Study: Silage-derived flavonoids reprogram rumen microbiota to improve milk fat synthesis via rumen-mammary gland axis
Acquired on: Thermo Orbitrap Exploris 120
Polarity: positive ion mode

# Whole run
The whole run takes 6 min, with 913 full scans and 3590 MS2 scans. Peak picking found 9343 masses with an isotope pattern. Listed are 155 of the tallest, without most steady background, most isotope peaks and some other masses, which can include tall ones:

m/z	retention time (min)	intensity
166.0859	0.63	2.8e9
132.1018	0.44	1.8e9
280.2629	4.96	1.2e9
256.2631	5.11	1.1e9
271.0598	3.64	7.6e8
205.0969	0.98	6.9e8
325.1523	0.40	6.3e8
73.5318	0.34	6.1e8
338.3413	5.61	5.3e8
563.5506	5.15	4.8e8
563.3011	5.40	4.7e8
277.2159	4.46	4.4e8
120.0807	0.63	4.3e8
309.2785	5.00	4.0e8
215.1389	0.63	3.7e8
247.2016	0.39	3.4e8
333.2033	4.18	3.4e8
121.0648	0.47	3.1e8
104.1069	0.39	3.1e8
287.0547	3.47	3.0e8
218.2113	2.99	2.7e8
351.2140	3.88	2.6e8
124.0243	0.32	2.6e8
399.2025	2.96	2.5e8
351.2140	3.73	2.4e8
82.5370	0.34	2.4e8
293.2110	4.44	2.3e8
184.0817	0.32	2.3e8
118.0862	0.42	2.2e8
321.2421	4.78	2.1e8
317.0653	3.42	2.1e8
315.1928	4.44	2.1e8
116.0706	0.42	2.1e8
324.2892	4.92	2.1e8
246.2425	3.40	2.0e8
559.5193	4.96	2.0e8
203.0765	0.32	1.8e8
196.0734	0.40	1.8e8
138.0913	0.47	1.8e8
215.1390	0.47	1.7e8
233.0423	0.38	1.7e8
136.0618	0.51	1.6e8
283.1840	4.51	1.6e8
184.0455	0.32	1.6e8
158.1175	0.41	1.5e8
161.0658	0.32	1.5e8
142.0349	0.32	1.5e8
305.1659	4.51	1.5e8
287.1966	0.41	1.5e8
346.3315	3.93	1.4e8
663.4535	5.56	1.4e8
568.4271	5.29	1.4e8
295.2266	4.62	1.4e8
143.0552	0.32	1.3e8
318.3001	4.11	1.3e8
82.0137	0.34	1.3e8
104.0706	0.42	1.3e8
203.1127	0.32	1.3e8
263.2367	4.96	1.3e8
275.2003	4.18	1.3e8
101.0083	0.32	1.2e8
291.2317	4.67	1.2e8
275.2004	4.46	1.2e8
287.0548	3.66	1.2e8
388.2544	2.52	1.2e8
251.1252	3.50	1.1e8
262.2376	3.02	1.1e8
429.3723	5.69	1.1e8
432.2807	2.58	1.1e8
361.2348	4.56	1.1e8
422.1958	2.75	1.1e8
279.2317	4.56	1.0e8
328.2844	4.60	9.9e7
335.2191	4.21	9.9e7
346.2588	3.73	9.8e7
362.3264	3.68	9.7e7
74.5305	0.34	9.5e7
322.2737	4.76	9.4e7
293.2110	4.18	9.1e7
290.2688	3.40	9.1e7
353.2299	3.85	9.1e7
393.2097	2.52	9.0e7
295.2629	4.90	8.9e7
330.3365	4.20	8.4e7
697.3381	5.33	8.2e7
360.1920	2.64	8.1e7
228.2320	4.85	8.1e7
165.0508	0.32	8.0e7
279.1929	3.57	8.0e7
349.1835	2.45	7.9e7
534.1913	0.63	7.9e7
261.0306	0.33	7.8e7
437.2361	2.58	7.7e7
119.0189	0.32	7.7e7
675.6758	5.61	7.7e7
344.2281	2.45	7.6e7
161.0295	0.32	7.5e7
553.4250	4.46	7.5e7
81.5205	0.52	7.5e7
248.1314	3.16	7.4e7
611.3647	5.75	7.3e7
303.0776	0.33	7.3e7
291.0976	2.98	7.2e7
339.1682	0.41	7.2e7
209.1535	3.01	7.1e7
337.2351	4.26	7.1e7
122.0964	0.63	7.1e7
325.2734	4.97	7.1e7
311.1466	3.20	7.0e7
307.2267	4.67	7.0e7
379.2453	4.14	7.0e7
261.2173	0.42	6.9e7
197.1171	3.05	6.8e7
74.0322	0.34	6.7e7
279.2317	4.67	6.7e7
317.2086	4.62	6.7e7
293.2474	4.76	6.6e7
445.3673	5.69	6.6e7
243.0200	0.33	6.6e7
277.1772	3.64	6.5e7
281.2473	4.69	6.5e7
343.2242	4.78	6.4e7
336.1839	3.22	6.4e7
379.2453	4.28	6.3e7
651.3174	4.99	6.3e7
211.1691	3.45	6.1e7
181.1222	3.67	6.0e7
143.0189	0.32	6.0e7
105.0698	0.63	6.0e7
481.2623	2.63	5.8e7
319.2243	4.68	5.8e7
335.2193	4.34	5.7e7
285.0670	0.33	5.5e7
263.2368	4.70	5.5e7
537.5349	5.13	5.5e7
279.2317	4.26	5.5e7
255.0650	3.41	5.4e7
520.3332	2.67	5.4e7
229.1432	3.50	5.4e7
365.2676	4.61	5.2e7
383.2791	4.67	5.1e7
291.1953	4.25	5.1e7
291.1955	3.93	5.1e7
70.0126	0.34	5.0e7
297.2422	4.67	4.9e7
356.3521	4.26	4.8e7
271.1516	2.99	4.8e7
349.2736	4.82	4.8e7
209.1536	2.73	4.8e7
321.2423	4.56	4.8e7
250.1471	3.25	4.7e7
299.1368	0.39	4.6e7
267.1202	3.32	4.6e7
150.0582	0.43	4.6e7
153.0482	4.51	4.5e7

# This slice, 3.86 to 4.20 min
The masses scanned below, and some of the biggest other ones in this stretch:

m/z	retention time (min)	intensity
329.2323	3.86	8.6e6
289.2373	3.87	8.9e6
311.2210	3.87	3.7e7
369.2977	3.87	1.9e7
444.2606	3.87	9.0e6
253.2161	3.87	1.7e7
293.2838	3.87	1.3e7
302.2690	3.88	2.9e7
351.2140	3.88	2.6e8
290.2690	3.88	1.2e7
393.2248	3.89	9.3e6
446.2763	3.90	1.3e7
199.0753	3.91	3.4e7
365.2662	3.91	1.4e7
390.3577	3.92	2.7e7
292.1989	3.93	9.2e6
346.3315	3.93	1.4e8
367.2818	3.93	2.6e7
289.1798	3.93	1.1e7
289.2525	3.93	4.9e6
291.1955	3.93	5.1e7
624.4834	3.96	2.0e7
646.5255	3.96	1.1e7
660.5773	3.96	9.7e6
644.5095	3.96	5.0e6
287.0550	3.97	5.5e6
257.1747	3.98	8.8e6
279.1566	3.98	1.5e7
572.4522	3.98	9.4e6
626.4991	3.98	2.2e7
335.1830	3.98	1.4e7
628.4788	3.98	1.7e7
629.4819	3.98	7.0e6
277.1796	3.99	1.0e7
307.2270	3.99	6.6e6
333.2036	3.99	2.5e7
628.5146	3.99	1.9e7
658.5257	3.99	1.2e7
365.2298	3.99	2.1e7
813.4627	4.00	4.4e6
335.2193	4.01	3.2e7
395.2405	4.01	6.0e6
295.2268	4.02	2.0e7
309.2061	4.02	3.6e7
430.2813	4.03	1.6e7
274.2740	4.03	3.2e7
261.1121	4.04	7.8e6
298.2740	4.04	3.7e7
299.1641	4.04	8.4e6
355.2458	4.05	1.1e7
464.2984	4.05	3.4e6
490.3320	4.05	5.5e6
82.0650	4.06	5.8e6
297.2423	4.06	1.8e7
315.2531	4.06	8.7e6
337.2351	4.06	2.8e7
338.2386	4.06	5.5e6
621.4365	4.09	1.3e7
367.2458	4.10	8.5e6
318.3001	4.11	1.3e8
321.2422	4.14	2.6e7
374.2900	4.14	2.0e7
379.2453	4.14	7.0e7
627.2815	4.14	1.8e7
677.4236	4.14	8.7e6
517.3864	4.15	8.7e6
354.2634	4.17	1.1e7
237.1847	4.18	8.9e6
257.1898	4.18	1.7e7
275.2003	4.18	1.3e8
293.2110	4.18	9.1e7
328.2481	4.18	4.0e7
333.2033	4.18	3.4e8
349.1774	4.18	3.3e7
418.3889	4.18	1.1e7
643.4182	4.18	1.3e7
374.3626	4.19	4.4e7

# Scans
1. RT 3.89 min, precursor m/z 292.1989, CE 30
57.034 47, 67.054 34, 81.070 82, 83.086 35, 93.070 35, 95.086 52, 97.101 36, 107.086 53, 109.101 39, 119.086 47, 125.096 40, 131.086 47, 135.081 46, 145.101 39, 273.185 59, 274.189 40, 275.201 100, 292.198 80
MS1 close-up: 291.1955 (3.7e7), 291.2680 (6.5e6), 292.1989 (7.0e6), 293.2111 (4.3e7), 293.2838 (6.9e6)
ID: Ion formula probably C18H27O3+. The selected precursor is its M+1 isotope peak.

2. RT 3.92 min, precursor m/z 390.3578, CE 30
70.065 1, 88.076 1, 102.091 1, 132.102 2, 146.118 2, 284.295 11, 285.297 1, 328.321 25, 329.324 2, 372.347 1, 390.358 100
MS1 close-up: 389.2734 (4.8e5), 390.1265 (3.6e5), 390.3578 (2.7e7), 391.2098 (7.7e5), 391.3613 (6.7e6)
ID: [M+H]+ of C22H47NO4; a weak lead is CCCCCCCCCCCCCCN(CCOCCO)CCOCCO or something close to it.
Annotated peaks: 390.358: C22H48NO4+ (precursor) | 372.347: C22H46NO3+ (loss of H2O) | 328.321: C20H42NO2+ (loss of C2H6O2) | 284.295: C18H38NO+ | 146.118: C7H16NO2+ | 132.102: C6H14NO2+ | 88.076: C4H10NO+ | 70.065: C4H8N+

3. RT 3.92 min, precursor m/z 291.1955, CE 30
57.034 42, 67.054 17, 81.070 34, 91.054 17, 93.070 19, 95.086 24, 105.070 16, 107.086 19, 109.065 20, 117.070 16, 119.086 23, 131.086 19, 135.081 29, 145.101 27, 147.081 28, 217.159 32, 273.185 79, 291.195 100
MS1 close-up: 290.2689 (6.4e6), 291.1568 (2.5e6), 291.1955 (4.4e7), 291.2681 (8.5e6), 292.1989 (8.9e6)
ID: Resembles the [M+H-2H2O]+ spectrum of FA 18:2;O3 (m/z 293.2111); the precursor differs by -H2. Ion formula C18H27O3+. Treat the relationship as a lead only.
Annotated peaks: 291.195: C18H27O3+ (precursor) | 273.185: C18H25O2+ (loss of H2O) | 147.081: C10H11O+ | 145.101: C11H13+ | 135.081: C9H11O+ | 131.086: C10H11+ | 119.086: C9H11+ | 117.070: C9H9+ | 109.065: C7H9O+ | 107.086: C8H11+ | 105.070: C8H9+ | 95.086: C7H11+ | 93.070: C7H9+ | 91.054: C7H7+ | 81.070: C6H9+ | 67.054: C5H7+

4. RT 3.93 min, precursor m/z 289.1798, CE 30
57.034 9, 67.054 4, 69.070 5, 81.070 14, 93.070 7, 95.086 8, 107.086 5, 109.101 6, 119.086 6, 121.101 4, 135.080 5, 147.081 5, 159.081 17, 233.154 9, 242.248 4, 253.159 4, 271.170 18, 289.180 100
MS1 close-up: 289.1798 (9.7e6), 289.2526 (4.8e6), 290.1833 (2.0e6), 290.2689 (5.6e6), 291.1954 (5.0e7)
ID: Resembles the [M+H-2H2O]+ spectrum of FA 18:2;O3 (m/z 293.2111); the precursor differs by -H4. That gives C18H25O3+. The link is tentative.
Annotated peaks: 289.180: C18H25O3+ (precursor) | 271.170: C18H23O2+ (loss of H2O) | 253.159: C18H21O+ (loss of 2 H2O) | 159.081: C11H11O+ | 147.081: C10H11O+ | 135.080: C9H11O+ | 121.101: C9H13+ | 119.086: C9H11+ | 109.101: C8H13+ | 107.086: C8H11+ | 95.086: C7H11+ | 93.070: C7H9+ | 81.070: C6H9+ | 69.070: C5H9+ | 67.054: C5H7+

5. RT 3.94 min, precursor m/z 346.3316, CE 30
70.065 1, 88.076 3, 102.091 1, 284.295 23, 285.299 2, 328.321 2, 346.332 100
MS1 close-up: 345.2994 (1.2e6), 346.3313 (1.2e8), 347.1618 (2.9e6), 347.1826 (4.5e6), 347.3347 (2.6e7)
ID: [M+H]+ of C20H43NO3; a weak lead is 2-[2-(2-hydroxyethoxy)ethyl-tetradecylamino]ethanol, CCCCCCCCCCCCCCN(CCO)CCOCCO or something close to it.
Annotated peaks: 346.332: C20H44NO3+ (precursor) | 328.321: C20H42NO2+ (loss of H2O) | 284.295: C18H38NO+ (loss of C2H6O2) | 102.091: C5H12NO+ | 88.076: C4H10NO+

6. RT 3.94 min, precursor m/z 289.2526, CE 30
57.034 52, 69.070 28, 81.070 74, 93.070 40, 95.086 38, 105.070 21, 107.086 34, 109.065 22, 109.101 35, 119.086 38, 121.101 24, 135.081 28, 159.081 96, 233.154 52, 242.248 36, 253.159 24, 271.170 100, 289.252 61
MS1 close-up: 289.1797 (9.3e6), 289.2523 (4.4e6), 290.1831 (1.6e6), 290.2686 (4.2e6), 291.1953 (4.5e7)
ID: Likely formula C20H32O ([M+H]+, ion C20H33O+). The spectrum may be mixed.
Annotated peaks: 289.252: C20H33O+ (precursor) | 135.081: C9H11O+ | 121.101: C9H13+ | 119.086: C9H11+ | 109.101: C8H13+ | 109.065: C7H9O+ | 107.086: C8H11+ | 105.070: C8H9+ | 95.086: C7H11+ | 93.070: C7H9+ | 81.070: C6H9+ | 69.070: C5H9+ | 57.034: C3H5O+

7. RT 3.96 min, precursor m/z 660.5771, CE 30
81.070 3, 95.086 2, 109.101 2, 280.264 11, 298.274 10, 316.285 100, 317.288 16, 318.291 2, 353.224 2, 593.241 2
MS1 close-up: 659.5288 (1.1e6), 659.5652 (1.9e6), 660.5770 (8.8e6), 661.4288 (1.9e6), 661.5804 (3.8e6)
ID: Formula only (level 4): ion C38H78NO7+; adduct uncertain.
Annotated peaks: 316.285: C18H38NO3+ | 298.274: C18H36NO2+ | 280.264: C18H34NO+

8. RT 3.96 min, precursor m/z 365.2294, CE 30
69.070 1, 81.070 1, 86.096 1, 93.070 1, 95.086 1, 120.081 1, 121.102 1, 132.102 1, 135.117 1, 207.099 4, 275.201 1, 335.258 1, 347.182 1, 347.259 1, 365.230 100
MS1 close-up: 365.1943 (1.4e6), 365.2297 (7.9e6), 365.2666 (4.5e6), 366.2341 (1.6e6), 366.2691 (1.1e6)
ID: Low-mass fragments fit 135.117 C10H15+, 132.102 C6H14NO2+, 120.081 C8H10N+, 95.086 C7H11+, 93.070 C7H9+, 86.096 C5H12N+, 81.070 C6H9+, 69.070 C5H9+. Often a marker: 120.081 (phenylalanine immonium), 86.096 (leucine or isoleucine immonium); isomers are possible.

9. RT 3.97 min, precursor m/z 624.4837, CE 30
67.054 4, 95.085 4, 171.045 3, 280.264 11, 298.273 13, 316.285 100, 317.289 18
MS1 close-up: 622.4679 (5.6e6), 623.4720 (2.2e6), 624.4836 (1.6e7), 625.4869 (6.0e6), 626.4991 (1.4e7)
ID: Tentative formulas, best first: C36H66NO7+, score 0.89. Assuming C36H66NO7+: fragments: 316.285 C18H38NO3+, 298.273 C18H36NO2+, 280.264 C18H34NO+, 95.085 C7H11+.

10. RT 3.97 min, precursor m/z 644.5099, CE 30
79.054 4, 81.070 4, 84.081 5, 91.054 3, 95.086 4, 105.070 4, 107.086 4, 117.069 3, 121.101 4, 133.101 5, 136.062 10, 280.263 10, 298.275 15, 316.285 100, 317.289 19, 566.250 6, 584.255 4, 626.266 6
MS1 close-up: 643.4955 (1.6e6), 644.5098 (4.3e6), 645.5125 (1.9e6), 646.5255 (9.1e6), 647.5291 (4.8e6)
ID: Ion formula probably C36H70NO8+.
Annotated peaks: 316.285: C18H38NO3+ | 280.263: C18H34NO+ | 133.101: C10H13+ | 107.086: C8H11+ | 84.081: C5H10N+ | 81.070: C6H9+

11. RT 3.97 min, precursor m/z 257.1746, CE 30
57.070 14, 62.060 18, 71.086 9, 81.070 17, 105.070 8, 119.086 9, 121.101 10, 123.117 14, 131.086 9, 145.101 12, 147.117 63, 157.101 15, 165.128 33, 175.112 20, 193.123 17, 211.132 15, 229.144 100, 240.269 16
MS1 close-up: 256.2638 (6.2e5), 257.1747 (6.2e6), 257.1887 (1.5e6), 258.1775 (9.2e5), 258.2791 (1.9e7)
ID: Likely formula C14H24O4 ([M+H]+, ion C14H25O4+).
Annotated peaks: 229.144: C12H21O4+ (loss of C2H4) | 211.132: C12H19O3+ (loss of C2H6O) | 193.123: C12H17O2+ | 175.112: C12H15O+ | 165.128: C11H17O+ (loss of C3H8O3) | 157.101: C12H13+ | 147.117: C11H15+ | 145.101: C11H13+ | 131.086: C10H11+ | 123.117: C9H15+ | 121.101: C9H13+ | 119.086: C9H11+ | 105.070: C8H9+ | 81.070: C6H9+ | 71.086: C5H11+ | 57.070: C4H9+

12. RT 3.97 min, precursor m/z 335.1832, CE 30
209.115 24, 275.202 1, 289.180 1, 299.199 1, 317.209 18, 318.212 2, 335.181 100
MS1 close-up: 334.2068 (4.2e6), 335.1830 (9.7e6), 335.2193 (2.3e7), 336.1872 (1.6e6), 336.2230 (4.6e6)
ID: Ion formula probably C17H28NaO5+. This spectrum alone may not be enough to confirm it. The spectrum may be mixed.
Annotated peaks: 335.181: C17H28NaO5+ (precursor) | 209.115: C10H18NaO3+

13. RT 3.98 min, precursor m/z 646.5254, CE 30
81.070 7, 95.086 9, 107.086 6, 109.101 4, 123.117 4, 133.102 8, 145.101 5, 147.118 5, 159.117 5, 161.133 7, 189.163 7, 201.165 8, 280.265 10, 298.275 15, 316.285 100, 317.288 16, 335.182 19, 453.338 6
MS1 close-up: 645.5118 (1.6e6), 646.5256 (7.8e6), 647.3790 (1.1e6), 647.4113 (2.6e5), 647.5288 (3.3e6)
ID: Low-mass fragments fit 161.133 C12H17+, 133.102 C10H13+, 107.086 C8H11+, 95.086 C7H11+, 81.070 C6H9+.

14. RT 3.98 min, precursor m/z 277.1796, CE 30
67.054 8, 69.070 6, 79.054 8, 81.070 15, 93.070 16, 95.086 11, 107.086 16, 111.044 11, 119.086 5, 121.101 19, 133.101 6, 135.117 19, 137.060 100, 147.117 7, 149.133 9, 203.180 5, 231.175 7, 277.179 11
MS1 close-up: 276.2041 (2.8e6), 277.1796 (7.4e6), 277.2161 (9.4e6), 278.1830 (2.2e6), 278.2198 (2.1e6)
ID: The ion is C17H25O3+.
Annotated peaks: 277.179: C17H25O3+ (precursor) | 231.175: C16H23O+ (loss of CH2O2) | 203.180: C15H23+ (loss of C2H2O3) | 149.133: C11H17+ | 147.117: C11H15+ | 137.060: C8H9O2+ | 135.117: C10H15+ | 133.101: C10H13+ | 121.101: C9H13+ | 119.086: C9H11+ | 111.044: C6H7O2+ | 107.086: C8H11+ | 95.086: C7H11+ | 93.070: C7H9+ | 81.070: C6H9+ | 79.054: C6H7+ | 69.070: C5H9+ | 67.054: C5H7+

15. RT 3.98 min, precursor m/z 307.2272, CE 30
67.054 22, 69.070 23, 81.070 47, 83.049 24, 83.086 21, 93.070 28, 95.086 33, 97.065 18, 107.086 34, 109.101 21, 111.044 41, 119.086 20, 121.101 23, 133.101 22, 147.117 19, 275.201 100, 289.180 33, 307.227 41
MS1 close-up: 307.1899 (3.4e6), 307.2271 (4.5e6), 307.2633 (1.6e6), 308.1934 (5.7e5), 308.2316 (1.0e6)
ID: The ion is C19H31O3+.
Annotated peaks: 307.227: C19H31O3+ (precursor) | 275.201: C18H27O2+ (loss of CH4O) | 147.117: C11H15+ | 133.101: C10H13+ | 121.101: C9H13+ | 119.086: C9H11+ | 111.044: C6H7O2+ | 109.101: C8H13+ | 107.086: C8H11+ | 97.065: C6H9O+ | 95.086: C7H11+ | 93.070: C7H9+ | 83.086: C6H11+ | 83.049: C5H7O+ | 81.070: C6H9+ | 69.070: C5H9+ | 67.054: C5H7+

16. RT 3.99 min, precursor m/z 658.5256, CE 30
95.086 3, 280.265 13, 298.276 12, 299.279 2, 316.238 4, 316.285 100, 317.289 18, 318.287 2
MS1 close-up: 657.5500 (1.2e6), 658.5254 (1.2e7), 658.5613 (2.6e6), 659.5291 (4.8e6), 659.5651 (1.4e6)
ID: Likely the lipid HexCer 31:1;O2 (C37H71NO8, [M+H]+).
Annotated peaks: 316.285: C18H38NO3+

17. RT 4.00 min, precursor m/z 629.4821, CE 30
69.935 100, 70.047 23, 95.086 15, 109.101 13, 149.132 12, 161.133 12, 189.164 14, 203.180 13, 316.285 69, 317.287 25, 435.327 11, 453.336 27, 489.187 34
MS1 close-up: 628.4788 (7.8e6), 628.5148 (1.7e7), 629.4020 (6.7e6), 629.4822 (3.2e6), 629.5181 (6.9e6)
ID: Low-mass fragments fit 149.132 C11H17+, 109.101 C8H13+, 95.086 C7H11+. The spectrum may be mixed.

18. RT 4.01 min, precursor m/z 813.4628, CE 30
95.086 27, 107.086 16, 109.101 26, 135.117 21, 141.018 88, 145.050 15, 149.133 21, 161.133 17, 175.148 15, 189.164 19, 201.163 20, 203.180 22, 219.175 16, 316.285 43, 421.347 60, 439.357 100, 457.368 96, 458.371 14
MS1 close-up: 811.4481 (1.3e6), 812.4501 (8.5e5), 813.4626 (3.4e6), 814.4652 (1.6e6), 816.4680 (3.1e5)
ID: [M+H]+ of C42H68O15; a weak lead is Kudzusaponin SA1, CC1(C)CC2C3=CCC4C5(C)CCC(OC6OC(C(=O)O)C(O)C(O)C6OC6OC(CO)C(O)C(O)C6O)C(C)(CO)C5CCC4(C)C3(C)CCC2(C)C(O)C1O or something close to it.
Possible structures for C42H68O15 [M+H]+ (probability): Kudzusaponin SA1, CC1(C)CC2C3=CCC4C5(C)CCC(OC6OC(C(=O)O)C(O)C(O)C6OC6OC(CO)C(O)C(O)C6O)C(C)(CO)C5CCC4(C)C3(C)CCC2(C)C(O)C1O 16% | other 84%
Annotated peaks: 457.368: C30H49O3+ | 439.357: C30H47O2+ | 421.347: C30H45O+ | 219.175: C15H23O+ | 203.180: C15H23+ | 201.163: C15H21+ | 189.164: C14H21+ | 175.148: C13H19+ | 161.133: C12H17+ | 149.133: C11H17+ | 145.050: C6H9O4+ | 141.018: C6H5O4+ | 135.117: C10H15+ | 109.101: C8H13+ | 107.086: C8H11+ | 95.086: C7H11+

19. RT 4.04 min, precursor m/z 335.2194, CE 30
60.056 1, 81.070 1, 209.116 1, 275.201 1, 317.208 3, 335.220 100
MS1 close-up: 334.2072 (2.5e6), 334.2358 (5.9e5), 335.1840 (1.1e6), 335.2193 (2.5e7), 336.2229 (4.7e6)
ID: Ion formula probably C18H32NaO4+.
Annotated peaks: 335.220: C18H32NaO4+ (precursor) | 317.208: C18H30NaO3+ (loss of H2O) | 275.201: C18H27O2+ | 209.116: C10H18NaO3+ | 81.070: C6H9+

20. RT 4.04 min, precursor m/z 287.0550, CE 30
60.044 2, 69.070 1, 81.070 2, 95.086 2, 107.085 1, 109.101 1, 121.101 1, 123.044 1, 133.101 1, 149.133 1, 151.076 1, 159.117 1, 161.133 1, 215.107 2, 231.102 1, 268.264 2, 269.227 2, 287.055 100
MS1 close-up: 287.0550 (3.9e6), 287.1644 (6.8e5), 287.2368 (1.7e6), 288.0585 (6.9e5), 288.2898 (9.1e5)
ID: Low-mass fragments fit 123.044 C7H7O2+, 81.070 C6H9+, 69.070 C5H9+, 60.044 C2H6NO+. The spectrum may be mixed.

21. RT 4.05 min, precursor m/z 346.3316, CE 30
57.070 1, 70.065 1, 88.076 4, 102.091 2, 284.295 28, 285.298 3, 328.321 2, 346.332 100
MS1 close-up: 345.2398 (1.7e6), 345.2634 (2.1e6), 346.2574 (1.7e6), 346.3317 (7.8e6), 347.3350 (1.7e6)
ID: [M+H]+ of C20H43NO3; a weak lead is 2-[2-(2-hydroxyethoxy)ethyl-tetradecylamino]ethanol, CCCCCCCCCCCCCCN(CCO)CCOCCO or something close to it.
Annotated peaks: 346.332: C20H44NO3+ (precursor) | 328.321: C20H42NO2+ (loss of H2O) | 284.295: C18H38NO+ (loss of C2H6O2) | 102.091: C5H12NO+ | 88.076: C4H10NO+ | 70.065: C4H8N+

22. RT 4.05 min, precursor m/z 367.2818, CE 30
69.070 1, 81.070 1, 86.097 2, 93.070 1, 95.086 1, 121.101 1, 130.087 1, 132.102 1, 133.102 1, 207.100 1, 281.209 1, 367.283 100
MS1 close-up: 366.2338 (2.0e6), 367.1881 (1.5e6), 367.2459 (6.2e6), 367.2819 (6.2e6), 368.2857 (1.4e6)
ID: Low-mass fragments fit 133.102 C10H13+, 132.102 C6H14NO2+, 130.087 C6H12NO2+, 121.101 C9H13+, 95.086 C7H11+, 93.070 C7H9+, 86.097 C5H12N+, 81.070 C6H9+, 69.070 C5H9+. Often a marker: 86.097 (leucine or isoleucine immonium); isomers are possible. The spectrum may be mixed.

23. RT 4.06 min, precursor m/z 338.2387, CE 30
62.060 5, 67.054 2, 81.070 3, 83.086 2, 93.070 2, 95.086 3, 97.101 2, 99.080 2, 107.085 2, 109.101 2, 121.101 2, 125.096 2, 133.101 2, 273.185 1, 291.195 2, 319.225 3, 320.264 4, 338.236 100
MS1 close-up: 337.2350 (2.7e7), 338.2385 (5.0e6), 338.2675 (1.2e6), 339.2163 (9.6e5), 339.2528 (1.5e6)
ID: Low-mass fragments fit 133.101 C10H13+, 125.096 C8H13O+, 121.101 C9H13+, 109.101 C8H13+, 107.085 C8H11+, 99.080 C6H11O+, 97.101 C7H13+, 95.086 C7H11+, 93.070 C7H9+, 83.086 C6H11+, 81.070 C6H9+, 67.054 C5H7+, 62.060 C2H8NO+.

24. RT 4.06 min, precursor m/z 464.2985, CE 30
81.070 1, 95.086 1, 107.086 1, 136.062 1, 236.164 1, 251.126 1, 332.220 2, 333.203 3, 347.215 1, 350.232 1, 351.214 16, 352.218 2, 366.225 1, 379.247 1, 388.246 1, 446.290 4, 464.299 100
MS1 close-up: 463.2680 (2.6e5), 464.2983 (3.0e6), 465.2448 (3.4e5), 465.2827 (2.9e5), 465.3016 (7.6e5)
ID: Likely formula C24H43NO6 ([M+Na]+, ion C24H43NNaO6+).
Annotated peaks: 464.299: C24H43NNaO6+ (precursor) | 379.247: C22H35O5+ | 366.225: C18H33NNaO5+ (loss of C6H10O) | 351.214: C18H32NaO5+ | 333.203: C18H30NaO4+ | 332.220: C18H31NNaO3+ | 251.126: C12H20NaO4+ | 95.086: C7H11+ | 81.070: C6H9+

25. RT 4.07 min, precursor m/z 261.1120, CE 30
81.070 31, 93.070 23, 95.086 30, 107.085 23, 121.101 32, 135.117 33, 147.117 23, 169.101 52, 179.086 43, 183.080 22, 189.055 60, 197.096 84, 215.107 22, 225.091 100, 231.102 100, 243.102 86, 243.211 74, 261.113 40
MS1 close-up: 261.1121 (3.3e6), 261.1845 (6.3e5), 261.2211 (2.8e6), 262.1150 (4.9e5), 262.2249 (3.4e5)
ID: The ion is C15H17O4+.
Annotated peaks: 261.113: C15H17O4+ (precursor) | 243.102: C15H15O3+ (loss of H2O) | 231.102: C14H15O3+ (loss of CH2O) | 225.091: C15H13O2+ (loss of 2 H2O) | 215.107: C14H15O2+ (loss of CH2O2) | 197.096: C14H13O+ (loss of CH2O2 + H2O) | 189.055: C11H9O3+ (loss of C4H8O) | 183.080: C13H11O+ (loss of C2H6O3) | 179.086: C14H11+ | 169.101: C13H13+ (loss of C2H4O4) | 147.117: C11H15+ | 121.101: C9H13+ | 107.085: C8H11+ | 95.086: C7H11+ | 93.070: C7H9+ | 81.070: C6H9+

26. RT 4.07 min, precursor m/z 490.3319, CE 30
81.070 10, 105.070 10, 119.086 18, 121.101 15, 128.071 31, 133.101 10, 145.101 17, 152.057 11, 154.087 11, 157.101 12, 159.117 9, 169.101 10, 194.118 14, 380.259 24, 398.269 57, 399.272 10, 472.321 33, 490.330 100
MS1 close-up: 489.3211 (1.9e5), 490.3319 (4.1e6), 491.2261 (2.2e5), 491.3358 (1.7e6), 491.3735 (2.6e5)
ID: Precursor ion composition C32H44NO3+; no structure assigned.
Annotated peaks: 490.330: C32H44NO3+ (precursor) | 472.321: C32H42NO2+ (loss of H2O) | 398.269: C25H36NO3+ (loss of C7H8) | 380.259: C25H34NO2+ | 194.118: C11H16NO2+ | 169.101: C13H13+ | 159.117: C12H15+ | 157.101: C12H13+ | 154.087: C8H12NO2+ | 145.101: C11H13+ | 133.101: C10H13+ | 128.071: C6H10NO2+ | 121.101: C9H13+ | 119.086: C9H11+ | 105.070: C8H9+ | 81.070: C6H9+

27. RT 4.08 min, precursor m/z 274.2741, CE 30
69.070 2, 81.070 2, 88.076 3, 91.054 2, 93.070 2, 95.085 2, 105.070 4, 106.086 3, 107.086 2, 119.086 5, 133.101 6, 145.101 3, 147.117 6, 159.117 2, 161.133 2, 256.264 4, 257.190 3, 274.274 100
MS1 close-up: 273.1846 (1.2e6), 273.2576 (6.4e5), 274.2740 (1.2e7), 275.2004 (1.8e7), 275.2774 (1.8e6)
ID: The ion is C16H36NO2+.

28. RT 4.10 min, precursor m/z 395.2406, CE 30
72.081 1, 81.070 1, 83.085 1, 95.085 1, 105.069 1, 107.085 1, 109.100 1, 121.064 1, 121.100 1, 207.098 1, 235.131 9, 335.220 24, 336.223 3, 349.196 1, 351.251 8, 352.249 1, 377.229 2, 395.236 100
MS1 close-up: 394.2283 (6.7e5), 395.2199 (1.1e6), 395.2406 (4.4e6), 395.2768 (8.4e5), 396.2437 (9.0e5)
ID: Tentative formulas, best first: C20H36NaO6+, score 0.14. Mass differences fit CO2 to 351.251, C2H4O2 to 335.220. Low-mass fragments fit 72.081 C4H10N+.

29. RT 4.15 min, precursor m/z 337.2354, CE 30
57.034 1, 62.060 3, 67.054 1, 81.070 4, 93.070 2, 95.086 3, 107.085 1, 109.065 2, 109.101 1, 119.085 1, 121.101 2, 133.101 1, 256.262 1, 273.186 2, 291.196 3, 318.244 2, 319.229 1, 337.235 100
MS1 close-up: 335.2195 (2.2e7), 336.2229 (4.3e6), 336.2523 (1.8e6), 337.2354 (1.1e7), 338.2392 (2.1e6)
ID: Low-mass fragments fit 133.101 C10H13+, 121.101 C9H13+, 119.085 C9H11+, 109.101 C8H13+, 109.065 C7H9O+, 107.085 C8H11+, 95.086 C7H11+, 93.070 C7H9+, 81.070 C6H9+, 67.054 C5H7+, 62.060 C2H8NO+, 57.034 C3H5O+.

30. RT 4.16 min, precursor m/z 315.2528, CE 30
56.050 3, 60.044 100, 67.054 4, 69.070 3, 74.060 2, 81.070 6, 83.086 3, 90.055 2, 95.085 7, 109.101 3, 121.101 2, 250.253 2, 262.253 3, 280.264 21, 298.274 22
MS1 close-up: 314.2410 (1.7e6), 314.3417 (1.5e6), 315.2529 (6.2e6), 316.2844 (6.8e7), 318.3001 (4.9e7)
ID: The ion is C18H35O4+. Another ion of the same compound would help confirm this. Much of the strong signal is not assigned to this ion.

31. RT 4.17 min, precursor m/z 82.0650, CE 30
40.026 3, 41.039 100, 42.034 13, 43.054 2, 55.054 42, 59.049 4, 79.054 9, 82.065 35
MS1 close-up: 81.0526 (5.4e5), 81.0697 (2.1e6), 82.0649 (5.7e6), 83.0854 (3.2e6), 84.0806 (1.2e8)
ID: The ion is C5H8N+.
Annotated peaks: 82.065: C5H8N+ (precursor) | 55.054: C4H7+ (loss of HCN) | 42.034: C2H4N+ (loss of C3H4) | 41.039: C3H5+ (loss of C2H3N)

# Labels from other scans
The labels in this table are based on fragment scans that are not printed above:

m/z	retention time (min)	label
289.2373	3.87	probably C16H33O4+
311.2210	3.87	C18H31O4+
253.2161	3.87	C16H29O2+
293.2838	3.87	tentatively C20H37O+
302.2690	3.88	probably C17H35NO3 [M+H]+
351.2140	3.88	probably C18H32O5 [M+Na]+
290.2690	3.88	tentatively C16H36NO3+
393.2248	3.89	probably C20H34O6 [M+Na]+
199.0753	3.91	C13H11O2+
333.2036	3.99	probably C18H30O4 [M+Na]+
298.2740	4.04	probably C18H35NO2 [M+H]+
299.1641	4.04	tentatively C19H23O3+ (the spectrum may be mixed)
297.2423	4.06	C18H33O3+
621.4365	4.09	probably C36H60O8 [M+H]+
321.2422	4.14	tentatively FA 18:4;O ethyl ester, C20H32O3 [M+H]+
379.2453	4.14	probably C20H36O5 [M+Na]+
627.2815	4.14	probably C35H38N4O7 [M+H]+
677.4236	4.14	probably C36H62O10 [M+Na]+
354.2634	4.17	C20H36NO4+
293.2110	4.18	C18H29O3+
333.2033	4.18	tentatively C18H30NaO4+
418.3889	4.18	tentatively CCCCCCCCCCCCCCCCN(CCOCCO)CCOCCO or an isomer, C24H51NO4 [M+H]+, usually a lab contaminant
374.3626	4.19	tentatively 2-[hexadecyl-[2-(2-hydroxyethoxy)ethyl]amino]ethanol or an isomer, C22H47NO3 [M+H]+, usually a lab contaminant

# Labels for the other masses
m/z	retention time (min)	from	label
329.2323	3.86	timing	probably [M+H]+ of the molecule that gives 351.2140 (C18H32O5)
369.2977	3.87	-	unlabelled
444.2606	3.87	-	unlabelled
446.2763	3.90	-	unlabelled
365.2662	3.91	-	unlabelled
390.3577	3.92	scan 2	tentatively CCCCCCCCCCCCCCN(CCOCCO)CCOCCO or an isomer, C22H47NO4 [M+H]+, usually a lab contaminant
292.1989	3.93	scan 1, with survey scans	probably an isotope peak of 291.1955
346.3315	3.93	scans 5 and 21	tentatively 2-[2-(2-hydroxyethoxy)ethyl-tetradecylamino]ethanol or an isomer, C20H43NO3 [M+H]+, usually a lab contaminant
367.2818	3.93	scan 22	unlabelled
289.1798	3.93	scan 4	C18H25O3+
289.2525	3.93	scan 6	probably C20H32O [M+H]+ (the spectrum may be mixed)
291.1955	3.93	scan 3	C18H27O3+
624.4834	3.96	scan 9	unlabelled
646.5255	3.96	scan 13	unlabelled
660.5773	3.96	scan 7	C38H78NO7+
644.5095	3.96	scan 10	tentatively C36H70NO8+
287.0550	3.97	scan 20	unlabelled
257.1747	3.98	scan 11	probably C14H24O4 [M+H]+
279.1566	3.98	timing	probably [M+Na]+ of the molecule that gives 257.1747 (C14H24O4)
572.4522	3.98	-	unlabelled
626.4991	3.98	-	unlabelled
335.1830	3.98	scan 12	tentatively C17H28NaO5+ (the spectrum may be mixed)
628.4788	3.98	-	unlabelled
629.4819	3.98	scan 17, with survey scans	probably an isotope peak of 628.4788
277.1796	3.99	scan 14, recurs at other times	C17H25O3+ (perhaps background, or a peak's tail)
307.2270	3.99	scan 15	C19H31O3+
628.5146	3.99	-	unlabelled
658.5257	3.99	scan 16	likely HexCer 31:1;O2, C37H71NO8 [M+H]+
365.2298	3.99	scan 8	unlabelled
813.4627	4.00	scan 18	tentatively Kudzusaponin SA1 or an isomer, C42H68O15 [M+H]+
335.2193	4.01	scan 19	tentatively C18H32NaO4+
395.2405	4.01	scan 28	unlabelled
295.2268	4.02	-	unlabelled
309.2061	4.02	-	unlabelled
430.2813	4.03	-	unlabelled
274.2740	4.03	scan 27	probably C16H36NO2+
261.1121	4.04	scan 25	C15H17O4+
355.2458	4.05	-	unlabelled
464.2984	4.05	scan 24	probably C24H43NO6 [M+Na]+
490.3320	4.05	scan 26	C32H44NO3+
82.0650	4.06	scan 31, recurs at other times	C5H8N+ (perhaps background, or a peak's tail)
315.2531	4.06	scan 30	probably C18H35O4+ (the spectrum may be mixed)
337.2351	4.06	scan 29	unlabelled
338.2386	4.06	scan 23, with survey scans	probably an isotope peak of 337.2351
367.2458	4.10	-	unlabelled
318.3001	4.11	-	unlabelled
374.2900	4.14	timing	probably [M+NH4]+ of the molecule that gives 379.2453 (C20H36O5)
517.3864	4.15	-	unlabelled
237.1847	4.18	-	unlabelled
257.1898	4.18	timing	probably [M+H-2H2O]+ of the molecule that gives 293.2110 (C18H28O3)
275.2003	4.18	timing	probably [M+H-H2O]+ of the molecule that gives 293.2110 (C18H28O3)
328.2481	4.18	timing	probably [M+NH4]+ of the molecule that gives 333.2033 (tentatively C18H30O4)
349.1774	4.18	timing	probably [M+K]+ of the molecule that gives 333.2033 (tentatively C18H30O4)
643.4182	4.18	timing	probably [2M+Na]+ of the molecule that gives 333.2033 (tentatively C18H30O4)

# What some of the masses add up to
- At 3.88 min, 2 masses probably come from one molecule, C18H32O5: 351.2140 [M+Na]+ and 329.2323 [M+H]+.
- At 3.98 min, 2 masses probably come from one molecule, C14H24O4: 257.1747 [M+H]+ and 279.1566 [M+Na]+.
- At 4.14 min, 2 masses probably come from one molecule, C20H36O5: 379.2453 [M+Na]+ and 374.2900 [M+NH4]+.
- At 4.18 min, 4 masses probably come from one molecule, C18H30O4: 333.2033 [M+Na]+, 328.2481 [M+NH4]+, 349.1774 [M+K]+ and 643.4182 [2M+Na]+.
- At 4.18 min, 3 masses probably come from one molecule, C18H28O3: 293.2110 [M+H]+, 275.2003 [M+H-H2O]+ and 257.1898 [M+H-2H2O]+.